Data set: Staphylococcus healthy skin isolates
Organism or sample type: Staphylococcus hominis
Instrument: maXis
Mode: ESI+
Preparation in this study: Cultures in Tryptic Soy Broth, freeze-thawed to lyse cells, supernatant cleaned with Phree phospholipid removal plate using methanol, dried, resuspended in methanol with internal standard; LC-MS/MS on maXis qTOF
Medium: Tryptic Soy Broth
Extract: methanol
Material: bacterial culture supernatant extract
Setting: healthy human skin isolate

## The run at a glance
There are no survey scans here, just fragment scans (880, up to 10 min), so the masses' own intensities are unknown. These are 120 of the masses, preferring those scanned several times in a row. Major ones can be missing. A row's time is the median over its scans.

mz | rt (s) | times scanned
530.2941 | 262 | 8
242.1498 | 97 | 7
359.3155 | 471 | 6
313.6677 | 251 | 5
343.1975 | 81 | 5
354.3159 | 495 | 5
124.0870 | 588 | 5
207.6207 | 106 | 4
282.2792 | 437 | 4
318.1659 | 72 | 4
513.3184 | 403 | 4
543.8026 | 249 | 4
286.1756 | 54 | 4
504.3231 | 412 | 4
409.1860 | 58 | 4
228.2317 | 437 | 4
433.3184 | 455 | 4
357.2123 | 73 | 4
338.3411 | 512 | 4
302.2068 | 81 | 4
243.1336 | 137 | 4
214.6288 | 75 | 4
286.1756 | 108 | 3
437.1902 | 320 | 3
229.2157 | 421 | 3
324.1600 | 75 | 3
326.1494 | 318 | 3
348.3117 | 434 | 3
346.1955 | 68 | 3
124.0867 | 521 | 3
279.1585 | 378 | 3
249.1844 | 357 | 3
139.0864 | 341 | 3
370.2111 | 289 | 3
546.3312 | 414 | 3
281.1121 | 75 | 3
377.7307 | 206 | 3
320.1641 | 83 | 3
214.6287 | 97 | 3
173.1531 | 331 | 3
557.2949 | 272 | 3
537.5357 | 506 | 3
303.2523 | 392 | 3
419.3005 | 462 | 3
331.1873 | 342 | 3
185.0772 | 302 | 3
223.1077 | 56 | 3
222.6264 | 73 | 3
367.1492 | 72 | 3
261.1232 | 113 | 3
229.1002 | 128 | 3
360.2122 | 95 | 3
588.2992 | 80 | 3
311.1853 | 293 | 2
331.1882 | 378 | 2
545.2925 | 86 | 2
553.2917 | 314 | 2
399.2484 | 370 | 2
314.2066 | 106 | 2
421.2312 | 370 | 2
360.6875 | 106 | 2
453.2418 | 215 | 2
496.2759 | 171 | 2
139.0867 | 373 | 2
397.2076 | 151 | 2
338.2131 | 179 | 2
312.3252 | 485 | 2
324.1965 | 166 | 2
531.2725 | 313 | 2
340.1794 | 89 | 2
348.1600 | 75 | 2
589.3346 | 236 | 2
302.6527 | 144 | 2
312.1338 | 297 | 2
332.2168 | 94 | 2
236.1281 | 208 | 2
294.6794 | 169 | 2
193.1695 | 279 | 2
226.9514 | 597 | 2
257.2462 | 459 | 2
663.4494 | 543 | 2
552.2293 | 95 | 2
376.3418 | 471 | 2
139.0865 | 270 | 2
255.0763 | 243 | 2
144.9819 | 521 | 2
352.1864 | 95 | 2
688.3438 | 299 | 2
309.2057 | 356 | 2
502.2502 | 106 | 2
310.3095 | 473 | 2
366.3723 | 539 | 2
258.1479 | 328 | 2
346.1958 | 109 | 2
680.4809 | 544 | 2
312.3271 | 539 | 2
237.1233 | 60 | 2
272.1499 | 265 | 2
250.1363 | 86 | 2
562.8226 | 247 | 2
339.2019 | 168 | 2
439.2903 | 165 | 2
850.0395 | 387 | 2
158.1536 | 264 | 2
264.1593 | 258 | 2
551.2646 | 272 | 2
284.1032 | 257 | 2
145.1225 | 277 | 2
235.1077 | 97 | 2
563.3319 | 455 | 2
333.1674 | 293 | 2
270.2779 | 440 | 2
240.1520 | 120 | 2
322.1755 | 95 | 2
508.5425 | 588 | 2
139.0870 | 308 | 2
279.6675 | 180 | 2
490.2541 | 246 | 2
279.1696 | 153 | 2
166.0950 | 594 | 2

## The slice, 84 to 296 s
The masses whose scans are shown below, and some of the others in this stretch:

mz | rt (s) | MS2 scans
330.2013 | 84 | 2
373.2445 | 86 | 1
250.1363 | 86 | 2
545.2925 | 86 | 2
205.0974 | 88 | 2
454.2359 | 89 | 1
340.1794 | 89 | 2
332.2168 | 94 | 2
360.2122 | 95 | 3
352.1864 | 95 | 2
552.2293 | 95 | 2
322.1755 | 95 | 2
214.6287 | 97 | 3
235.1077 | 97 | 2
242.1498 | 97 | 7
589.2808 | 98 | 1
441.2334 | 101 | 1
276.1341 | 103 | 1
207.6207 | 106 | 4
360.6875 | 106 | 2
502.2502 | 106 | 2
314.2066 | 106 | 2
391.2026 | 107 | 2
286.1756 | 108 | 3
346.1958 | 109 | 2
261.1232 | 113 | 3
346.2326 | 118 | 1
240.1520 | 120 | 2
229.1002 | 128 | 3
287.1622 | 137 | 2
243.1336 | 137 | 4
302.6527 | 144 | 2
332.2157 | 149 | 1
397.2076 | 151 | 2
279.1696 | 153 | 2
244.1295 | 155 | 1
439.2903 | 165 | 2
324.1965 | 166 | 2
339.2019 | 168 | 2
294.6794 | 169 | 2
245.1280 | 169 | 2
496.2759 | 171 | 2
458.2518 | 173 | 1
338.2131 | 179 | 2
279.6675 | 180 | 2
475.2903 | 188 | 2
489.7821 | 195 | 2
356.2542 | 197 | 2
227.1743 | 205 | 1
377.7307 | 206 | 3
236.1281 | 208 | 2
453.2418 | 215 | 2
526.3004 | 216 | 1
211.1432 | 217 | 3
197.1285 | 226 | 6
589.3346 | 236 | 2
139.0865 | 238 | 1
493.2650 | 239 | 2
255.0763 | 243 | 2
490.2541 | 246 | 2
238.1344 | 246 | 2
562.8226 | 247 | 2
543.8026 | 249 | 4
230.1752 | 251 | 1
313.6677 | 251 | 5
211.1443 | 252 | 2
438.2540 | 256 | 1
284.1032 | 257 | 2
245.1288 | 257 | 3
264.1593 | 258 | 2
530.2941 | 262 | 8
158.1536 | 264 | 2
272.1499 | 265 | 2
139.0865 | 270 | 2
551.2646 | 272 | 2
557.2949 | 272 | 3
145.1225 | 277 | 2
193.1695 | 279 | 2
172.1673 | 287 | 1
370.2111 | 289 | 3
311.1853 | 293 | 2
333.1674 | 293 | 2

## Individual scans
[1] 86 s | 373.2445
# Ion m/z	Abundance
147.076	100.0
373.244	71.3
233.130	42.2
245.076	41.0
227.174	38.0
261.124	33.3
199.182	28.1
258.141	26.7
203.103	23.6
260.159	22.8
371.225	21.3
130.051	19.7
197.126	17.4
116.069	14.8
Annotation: Small ions: 116.069 C5H10NO2+.

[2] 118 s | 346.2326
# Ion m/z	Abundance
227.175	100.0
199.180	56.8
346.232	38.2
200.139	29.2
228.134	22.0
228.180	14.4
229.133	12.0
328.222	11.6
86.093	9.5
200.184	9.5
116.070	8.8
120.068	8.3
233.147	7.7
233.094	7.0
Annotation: Best ion formula, uncertain: C16H32N3O5+.
Chance of each structure for C16H31N3O5 [M+H]+:
- Ile-Ile-Thr, CCC(C)C(N)C(=O)NC(C(=O)NC(C(=O)O)C(C)O)C(C)CC (0.15)
- Leu-Leu-Thr, CC(C)CC(N)C(=O)NC(CC(C)C)C(=O)NC(C(=O)O)C(C)O (0.09)
- Ile-Leu-Thr, CCC(C)C(N)C(=O)NC(CC(C)C)C(=O)NC(C(=O)O)C(C)O (0.08)
- Leu-Ile-Thr, CCC(C)C(NC(=O)C(N)CC(C)C)C(=O)NC(C(=O)O)C(C)O (0.05)
- not listed (0.63)
Peaks:
- 346.232 = C16H32N3O5+ (precursor)
- 328.222 = C16H30N3O4+
- 233.147 = C10H21N2O4+
- 229.133 = C14H17N2O+
- 228.134 = C10H18N3O3+
- 227.175 = C12H23N2O2+
- 200.139 = C9H18N3O2+
- 199.180 = C11H23N2O+
- 116.070 = C5H10NO2+

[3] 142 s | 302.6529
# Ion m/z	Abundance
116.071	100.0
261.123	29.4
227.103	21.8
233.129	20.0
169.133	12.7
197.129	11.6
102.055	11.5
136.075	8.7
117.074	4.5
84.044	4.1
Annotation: Small ions: 102.055 C4H8NO2+.

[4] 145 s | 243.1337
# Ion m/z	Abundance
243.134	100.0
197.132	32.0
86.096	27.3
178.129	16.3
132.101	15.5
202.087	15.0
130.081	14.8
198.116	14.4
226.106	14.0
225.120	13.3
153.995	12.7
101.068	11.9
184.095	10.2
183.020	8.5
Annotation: Best ion formula, uncertain: C11H19N2O4+.

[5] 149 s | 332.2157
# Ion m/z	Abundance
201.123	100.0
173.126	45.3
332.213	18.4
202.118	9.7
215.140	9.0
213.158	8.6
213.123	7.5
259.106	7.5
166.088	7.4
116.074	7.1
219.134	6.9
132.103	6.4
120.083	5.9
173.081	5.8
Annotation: Best ion formula, uncertain: C15H30N3O5+. This ion alone may not settle the call.
Peaks:
- 219.134 = C9H19N2O4+
- 215.140 = C10H19N2O3+
- 213.158 = C11H21N2O2+
- 213.123 = C10H17N2O3+
- 202.118 = C8H16N3O3+
- 201.123 = C9H17N2O3+
- 173.126 = C8H17N2O2+
- 173.081 = C8H13O4+
- 166.088 = C9H12NO2+
- 132.103 = C6H14NO2+

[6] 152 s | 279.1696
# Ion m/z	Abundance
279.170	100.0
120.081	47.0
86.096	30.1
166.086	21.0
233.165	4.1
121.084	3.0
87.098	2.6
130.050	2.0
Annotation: [M+H]+ of C15H22N2O3; probably H-Ile-Phe, CCC(C)C(N)C(=O)NC(Cc1ccccc1)C(=O)O or a near isomer. Class: Carboxylic acids and derivatives.
Chance of each structure for C15H22N2O3 [M+H]+:
- H-Ile-Phe, CCC(C)C(N)C(=O)NC(Cc1ccccc1)C(=O)O (0.34)
- H-Leu-Phe-OH, CC(C)CC(N)C(=O)NC(Cc1ccccc1)C(=O)O (0.22)
- not listed (0.44)
Peaks:
- 279.170 = C15H23N2O3+ (precursor)
- 233.165 = C14H21N2O+
- 166.086 = C9H12NO2+
- 130.050 = C5H8NO3+
- 120.081 = C8H10N+
- 86.096 = C5H12N+

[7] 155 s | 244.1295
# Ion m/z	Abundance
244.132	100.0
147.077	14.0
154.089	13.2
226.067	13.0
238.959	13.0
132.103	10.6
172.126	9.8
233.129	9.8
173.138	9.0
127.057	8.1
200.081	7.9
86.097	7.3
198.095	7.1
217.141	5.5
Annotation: Best ion formula, uncertain: C10H18N3O4+. This scan alone may not settle the call.

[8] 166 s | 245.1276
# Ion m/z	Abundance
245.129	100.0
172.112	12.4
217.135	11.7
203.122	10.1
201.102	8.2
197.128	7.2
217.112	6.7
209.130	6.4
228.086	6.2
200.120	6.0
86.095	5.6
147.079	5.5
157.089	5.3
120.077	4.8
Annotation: Best ion formula, uncertain: C14H17N2O2+.

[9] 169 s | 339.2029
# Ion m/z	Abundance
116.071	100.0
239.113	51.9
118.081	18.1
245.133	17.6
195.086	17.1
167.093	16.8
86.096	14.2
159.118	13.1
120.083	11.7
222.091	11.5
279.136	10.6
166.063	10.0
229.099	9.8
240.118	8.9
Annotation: Best ion formula, uncertain: C16H27N4O4+. This scan alone may not settle the call.
Peaks:
- 279.136 = C14H19N2O4+
- 239.113 = C10H15N4O3+
- 229.099 = C13H13N2O2+
- 195.086 = C8H11N4O2+
- 167.093 = C7H11N4O+
- 166.063 = C12H8N+
- 159.118 = C12H15+
- 116.071 = C5H10NO2+
- 86.096 = C5H12N+

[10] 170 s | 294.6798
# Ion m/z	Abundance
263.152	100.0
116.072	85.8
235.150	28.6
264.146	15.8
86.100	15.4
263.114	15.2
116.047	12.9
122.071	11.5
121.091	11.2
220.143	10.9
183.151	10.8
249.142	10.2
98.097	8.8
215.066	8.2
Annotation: No annotation.

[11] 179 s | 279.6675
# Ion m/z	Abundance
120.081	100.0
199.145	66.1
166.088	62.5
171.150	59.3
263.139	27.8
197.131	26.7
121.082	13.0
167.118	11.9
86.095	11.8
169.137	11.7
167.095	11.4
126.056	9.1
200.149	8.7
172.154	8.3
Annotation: No annotation.

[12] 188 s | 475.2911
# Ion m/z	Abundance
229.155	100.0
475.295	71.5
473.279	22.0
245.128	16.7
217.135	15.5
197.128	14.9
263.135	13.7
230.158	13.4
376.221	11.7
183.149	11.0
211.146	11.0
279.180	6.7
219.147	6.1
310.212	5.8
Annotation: Best ion formula, uncertain: C25H39N4O5+.
Peaks:
- 475.295 = C25H39N4O5+ (precursor)
- 376.221 = C20H30N3O4+
- 310.212 = C16H28N3O3+
- 279.180 = C14H23N4O2+
- 263.135 = C9H19N4O5+
- 245.128 = C14H17N2O2+
- 229.155 = C11H21N2O3+
- 217.135 = C13H17N2O+
- 197.128 = C10H17N2O2+
- 183.149 = C10H19N2O+

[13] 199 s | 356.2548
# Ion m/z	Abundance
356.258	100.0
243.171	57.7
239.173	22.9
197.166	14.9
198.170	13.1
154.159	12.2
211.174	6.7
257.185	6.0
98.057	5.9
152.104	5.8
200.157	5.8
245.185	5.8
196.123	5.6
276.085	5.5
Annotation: C18H34N3O4+; most likely C18H33N3O4 as [M+H]+. No structure assigned. Class: Carboxylic acids and derivatives. This scan alone may not settle the call.
Peaks:
- 356.258 = C18H34N3O4+ (precursor)
- 257.185 = C13H25N2O3+
- 245.185 = C12H25N2O3+
- 239.173 = C13H23N2O2+
- 197.166 = C11H21N2O+
- 154.159 = C10H20N+
- 152.104 = C4H14N3O3+

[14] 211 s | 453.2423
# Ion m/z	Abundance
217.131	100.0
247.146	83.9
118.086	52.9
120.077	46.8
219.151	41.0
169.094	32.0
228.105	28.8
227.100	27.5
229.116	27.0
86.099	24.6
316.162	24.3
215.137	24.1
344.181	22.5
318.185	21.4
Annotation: Small ions: 118.086 C5H12NO2+.

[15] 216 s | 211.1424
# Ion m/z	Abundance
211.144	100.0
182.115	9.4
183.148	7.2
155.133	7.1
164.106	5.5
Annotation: Best ion formula, uncertain: C11H19N2O2+.

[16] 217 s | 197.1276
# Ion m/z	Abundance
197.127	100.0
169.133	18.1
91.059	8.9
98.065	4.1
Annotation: Best ion formula, uncertain: C10H17N2O2+.
Peaks:
- 197.127 = C10H17N2O2+ (precursor)
- 169.133 = C9H17N2O+

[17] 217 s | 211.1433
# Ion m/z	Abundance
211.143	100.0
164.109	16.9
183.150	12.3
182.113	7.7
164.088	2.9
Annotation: Best ion formula, uncertain: C11H19N2O2+.

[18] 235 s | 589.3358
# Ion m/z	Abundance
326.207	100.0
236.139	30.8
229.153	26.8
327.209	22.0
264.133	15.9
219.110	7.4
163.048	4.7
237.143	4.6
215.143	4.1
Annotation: C29H45N6O7+; most likely C29H44N6O7 as [M+H]+. No structure assigned.
Peaks:
- 264.133 = C13H18N3O3+
- 236.139 = C12H18N3O2+
- 229.153 = C11H21N2O3+
- 219.110 = C7H15N4O4+
- 215.143 = C15H19O+

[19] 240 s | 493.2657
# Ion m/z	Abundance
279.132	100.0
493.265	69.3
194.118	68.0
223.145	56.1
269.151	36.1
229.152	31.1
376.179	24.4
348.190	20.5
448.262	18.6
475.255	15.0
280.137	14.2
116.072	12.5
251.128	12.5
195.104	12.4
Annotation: C24H37N4O7+; most likely C24H36N4O7 as [M+H]+. No structure assigned. This scan alone may not settle the call.
Peaks:
- 493.265 = C24H37N4O7+ (precursor)
- 475.255 = C24H35N4O6+
- 348.190 = C18H26N3O4+
- 229.152 = C11H21N2O3+
- 223.145 = C12H19N2O2+
- 194.118 = C11H16NO2+
- 116.072 = C5H10NO2+

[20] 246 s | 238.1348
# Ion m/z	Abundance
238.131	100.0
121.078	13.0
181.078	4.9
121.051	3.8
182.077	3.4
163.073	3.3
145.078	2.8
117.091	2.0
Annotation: Tentative formulas, best first: C14H21ClN+ 0.17.

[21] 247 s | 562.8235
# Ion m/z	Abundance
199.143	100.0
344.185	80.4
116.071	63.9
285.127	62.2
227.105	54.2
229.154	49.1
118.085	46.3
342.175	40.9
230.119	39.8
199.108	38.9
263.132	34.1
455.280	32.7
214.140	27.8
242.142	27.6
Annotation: Small ions: 118.085 C5H12NO2+, 116.071 C5H10NO2+.

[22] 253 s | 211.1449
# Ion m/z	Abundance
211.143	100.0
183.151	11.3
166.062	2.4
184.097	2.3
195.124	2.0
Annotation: Best ion formula, uncertain: C11H19N2O2+.
Chance of each structure for C11H18N2O2 [M+H]+:
- Cyclo(proline-leucine), CC(C)CC1NC(=O)C2CCCN2C1=O (0.30)
- not listed (0.70)
Peaks:
- 211.143 = C11H19N2O2+ (precursor)
- 183.151 = C10H19N2O+

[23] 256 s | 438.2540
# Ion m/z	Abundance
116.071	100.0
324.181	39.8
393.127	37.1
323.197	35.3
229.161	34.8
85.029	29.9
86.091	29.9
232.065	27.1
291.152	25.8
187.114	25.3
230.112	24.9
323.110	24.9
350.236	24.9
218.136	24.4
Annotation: Small ions: 116.071 C5H10NO2+, 85.029 C4H5O2+.

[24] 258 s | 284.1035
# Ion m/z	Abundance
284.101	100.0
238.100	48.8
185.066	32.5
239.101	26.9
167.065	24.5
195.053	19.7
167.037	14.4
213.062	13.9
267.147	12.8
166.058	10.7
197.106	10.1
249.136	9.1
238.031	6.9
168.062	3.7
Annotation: Best ion formula, uncertain: C15H14N3O3+. This scan alone may not settle the call.

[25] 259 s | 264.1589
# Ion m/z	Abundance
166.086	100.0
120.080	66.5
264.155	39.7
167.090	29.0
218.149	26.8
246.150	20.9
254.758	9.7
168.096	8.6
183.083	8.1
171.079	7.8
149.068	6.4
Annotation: Tentatively Phe-C6:0, CCCCCC(=O)NC(Cc1ccccc1)C(=O)O (C15H21NO3, [M+H]+). Class: Carboxylic acids and derivatives.
Chance of each structure for C15H21NO3 [M+H]+:
- Phe-C6:0, CCCCCC(=O)NC(Cc1ccccc1)C(=O)O (0.63)
- 2-(4-methylpentanoylamino)-3-phenylpropanoic acid, CC(C)CCC(=O)NC(Cc1ccccc1)C(=O)O (0.07)
- not listed (0.30)
Peaks:
- 246.150 = C15H20NO2+
- 171.079 = C12H11O+
- 166.086 = C9H12NO2+
- 120.080 = C8H10N+

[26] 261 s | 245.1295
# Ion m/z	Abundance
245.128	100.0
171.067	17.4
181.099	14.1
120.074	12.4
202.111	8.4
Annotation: [M+H]+ of C14H16N2O2; a weak lead is cyclo(L-Phe-D-Pro), O=C1NC(Cc2ccccc2)C(=O)N2CCCC12 or something close to it. This scan alone may not settle the call.

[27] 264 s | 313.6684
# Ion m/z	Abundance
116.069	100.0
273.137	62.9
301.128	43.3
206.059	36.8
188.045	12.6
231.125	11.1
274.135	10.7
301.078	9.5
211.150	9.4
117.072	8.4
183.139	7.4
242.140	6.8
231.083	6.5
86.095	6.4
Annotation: Small ions: 86.095 C5H12N+.

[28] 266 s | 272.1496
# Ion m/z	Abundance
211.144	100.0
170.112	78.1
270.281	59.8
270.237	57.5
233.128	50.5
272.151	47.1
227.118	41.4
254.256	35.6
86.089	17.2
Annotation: Best ion formula, uncertain: C13H22NO5+. This scan alone may not settle the call.

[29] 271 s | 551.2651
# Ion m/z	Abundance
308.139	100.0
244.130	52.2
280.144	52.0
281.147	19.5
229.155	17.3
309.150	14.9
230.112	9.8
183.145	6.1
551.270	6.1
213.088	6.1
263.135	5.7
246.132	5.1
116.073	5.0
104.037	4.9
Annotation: C28H35N6O6+; most likely C28H34N6O6 as [M+H]+. No structure assigned. Class: Carboxylic acids and derivatives. This scan alone may not settle the call.
Peaks:
- 308.139 = C18H18N3O2+
- 280.144 = C17H18N3O+
- 263.135 = C9H19N4O5+
- 244.130 = C10H18N3O4+
- 229.155 = C11H21N2O3+

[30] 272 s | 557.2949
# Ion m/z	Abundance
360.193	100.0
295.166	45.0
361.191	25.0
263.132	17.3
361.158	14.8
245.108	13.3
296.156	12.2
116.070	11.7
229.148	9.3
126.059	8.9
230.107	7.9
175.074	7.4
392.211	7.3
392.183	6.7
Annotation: C29H41N4O7+; most likely C29H40N4O7 as [M+H]+. No structure assigned. This scan alone may not settle the call.
Peaks:
- 392.211 = C27H26N3+
- 263.132 = C9H19N4O5+
- 116.070 = C5H10NO2+

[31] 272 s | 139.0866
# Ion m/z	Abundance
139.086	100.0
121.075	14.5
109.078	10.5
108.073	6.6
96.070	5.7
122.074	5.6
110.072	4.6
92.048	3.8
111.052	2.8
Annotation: C7H11N2O+; most likely C7H10N2O as [M+H]+. No structure assigned.
Chance of each structure for C7H10N2O [M+H]+:
- 2-(3-methylpyrazin-2-yl)ethanol, Cc1nccnc1CCO (0.15)
- 2-(6-methylpyrazin-2-yl)ethanol, Cc1cncc(CCO)n1 (0.15)
- 2-(5-methylpyrazin-2-yl)ethanol, Cc1cnc(CCO)cn1 (0.05)
- 3-(2-methyl-1H-imidazol-5-yl)prop-2-en-1-ol, Cc1ncc(C=CCO)[nH]1 (0.03)
- not listed (0.62)
Peaks:
- 139.086 = C7H11N2O+ (precursor)
- 121.075 = C7H9N2+
- 109.078 = C6H9N2+
- 92.048 = C6H6N+

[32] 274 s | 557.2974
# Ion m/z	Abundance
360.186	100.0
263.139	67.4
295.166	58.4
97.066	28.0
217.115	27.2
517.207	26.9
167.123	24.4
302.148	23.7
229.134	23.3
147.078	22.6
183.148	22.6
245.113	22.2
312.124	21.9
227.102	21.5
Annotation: C29H41N4O7+; most likely C29H40N4O7 as [M+H]+. No structure assigned. This scan alone may not settle the call.
Peaks:
- 312.124 = C18H18NO4+
- 302.148 = C16H20N3O3+
- 263.139 = C14H19N2O3+
- 245.113 = C10H17N2O5+
- 229.134 = C14H17N2O+
- 227.102 = C10H15N2O4+
- 183.148 = C10H19N2O+
- 147.078 = C5H11N2O3+
- 97.066 = C6H9O+

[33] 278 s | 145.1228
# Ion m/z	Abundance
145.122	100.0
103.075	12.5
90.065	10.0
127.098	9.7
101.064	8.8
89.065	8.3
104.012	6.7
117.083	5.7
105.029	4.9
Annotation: Best ion formula, uncertain: C8H17O2+.

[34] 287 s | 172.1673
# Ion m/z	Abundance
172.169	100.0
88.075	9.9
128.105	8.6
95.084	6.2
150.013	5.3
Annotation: Best ion formula, uncertain: C10H22NO+. This scan alone may not settle the call.
Chance of each structure for C10H21NO [M+H]+:
- WS-23, CNC(=O)C(C)(C(C)C)C(C)C (0.20)
- not listed (0.80)
Peaks:
- 172.169 = C10H22NO+ (precursor)
- 128.105 = C7H14NO+
- 95.084 = C7H11+
- 88.075 = C4H10NO+

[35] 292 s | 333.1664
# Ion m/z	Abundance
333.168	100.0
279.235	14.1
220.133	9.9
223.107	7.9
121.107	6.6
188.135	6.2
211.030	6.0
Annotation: Best ion formula, uncertain: C17H26NaO5+. This ion alone may not settle the call.

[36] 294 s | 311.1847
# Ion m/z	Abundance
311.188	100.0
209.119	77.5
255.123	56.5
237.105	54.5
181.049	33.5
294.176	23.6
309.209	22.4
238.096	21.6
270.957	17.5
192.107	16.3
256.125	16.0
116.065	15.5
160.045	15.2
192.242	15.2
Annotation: Best ion formula, uncertain: C17H27O5+. This scan alone may not settle the call. Some main peaks are unassigned, so the spectrum may be mixed.

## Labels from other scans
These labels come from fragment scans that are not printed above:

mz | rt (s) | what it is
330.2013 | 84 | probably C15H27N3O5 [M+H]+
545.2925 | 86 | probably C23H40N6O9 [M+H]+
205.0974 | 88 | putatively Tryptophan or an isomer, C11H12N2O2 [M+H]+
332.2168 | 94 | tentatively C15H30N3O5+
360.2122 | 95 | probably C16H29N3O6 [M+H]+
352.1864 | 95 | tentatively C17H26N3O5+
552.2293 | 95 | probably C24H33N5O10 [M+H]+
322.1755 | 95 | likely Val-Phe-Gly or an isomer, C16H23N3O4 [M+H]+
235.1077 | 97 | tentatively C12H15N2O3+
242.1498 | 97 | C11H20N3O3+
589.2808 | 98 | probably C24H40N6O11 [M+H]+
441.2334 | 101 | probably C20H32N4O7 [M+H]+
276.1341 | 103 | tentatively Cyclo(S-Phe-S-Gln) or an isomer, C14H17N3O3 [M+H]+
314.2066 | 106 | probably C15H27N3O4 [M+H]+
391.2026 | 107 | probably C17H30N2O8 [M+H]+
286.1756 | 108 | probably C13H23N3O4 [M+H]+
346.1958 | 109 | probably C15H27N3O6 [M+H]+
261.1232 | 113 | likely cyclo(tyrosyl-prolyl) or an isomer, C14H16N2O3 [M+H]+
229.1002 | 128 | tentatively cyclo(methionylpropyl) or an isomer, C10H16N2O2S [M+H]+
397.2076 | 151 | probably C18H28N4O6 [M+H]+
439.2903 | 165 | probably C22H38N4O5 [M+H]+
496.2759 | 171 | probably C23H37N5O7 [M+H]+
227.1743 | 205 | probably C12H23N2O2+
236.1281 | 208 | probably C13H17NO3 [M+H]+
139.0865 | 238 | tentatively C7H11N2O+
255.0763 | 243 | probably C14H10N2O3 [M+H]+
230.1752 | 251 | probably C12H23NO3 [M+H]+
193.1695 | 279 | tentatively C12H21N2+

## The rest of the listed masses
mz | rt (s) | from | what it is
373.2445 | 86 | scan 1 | unlabelled
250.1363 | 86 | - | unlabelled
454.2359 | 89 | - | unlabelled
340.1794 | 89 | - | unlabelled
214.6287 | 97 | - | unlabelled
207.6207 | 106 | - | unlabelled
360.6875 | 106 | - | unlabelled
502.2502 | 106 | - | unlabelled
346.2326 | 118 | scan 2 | tentatively C16H32N3O5+
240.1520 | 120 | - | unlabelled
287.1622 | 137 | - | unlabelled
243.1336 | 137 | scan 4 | tentatively C11H19N2O4+
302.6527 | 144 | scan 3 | unlabelled
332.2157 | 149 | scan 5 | tentatively C15H30N3O5+
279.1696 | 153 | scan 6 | likely H-Ile-Phe or an isomer, C15H22N2O3 [M+H]+
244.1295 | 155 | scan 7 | tentatively C10H18N3O4+
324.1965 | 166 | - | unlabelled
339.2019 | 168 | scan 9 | tentatively C16H27N4O4+
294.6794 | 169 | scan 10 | unlabelled
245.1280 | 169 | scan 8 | tentatively C14H17N2O2+
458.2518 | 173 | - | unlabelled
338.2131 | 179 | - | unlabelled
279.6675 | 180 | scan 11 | unlabelled
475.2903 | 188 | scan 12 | tentatively C25H39N4O5+
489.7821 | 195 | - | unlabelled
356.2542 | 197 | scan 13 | probably C18H33N3O4 [M+H]+
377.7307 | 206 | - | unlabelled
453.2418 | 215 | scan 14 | unlabelled
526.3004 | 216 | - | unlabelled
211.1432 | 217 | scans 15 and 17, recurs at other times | tentatively C11H19N2O2+ (perhaps background, or a peak's tail)
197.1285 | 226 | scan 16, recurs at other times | tentatively C10H17N2O2+ (perhaps background, or a peak's tail)
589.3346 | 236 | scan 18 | probably C29H44N6O7 [M+H]+
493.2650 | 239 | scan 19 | probably C24H36N4O7 [M+H]+
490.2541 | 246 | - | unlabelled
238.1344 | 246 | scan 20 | unlabelled
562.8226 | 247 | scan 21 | unlabelled
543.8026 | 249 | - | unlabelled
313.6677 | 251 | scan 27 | unlabelled
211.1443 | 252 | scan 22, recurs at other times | tentatively C11H19N2O2+ (perhaps background, or a peak's tail)
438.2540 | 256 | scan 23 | unlabelled
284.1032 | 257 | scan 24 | tentatively C15H14N3O3+
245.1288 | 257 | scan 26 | tentatively cyclo(L-Phe-D-Pro) or an isomer, C14H16N2O2 [M+H]+
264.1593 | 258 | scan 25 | tentatively Phe-C6:0, C15H21NO3 [M+H]+
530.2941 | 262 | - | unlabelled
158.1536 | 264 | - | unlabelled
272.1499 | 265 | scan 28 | tentatively C13H22NO5+
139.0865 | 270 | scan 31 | probably C7H10N2O [M+H]+
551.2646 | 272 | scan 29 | probably C28H34N6O6 [M+H]+
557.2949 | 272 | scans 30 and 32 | probably C29H40N4O7 [M+H]+
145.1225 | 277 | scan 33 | tentatively C8H17O2+
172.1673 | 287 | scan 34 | tentatively C10H22NO+
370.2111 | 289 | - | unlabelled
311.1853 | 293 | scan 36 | tentatively C17H27O5+ (the spectrum may be mixed)
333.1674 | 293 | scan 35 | tentatively C17H26NaO5+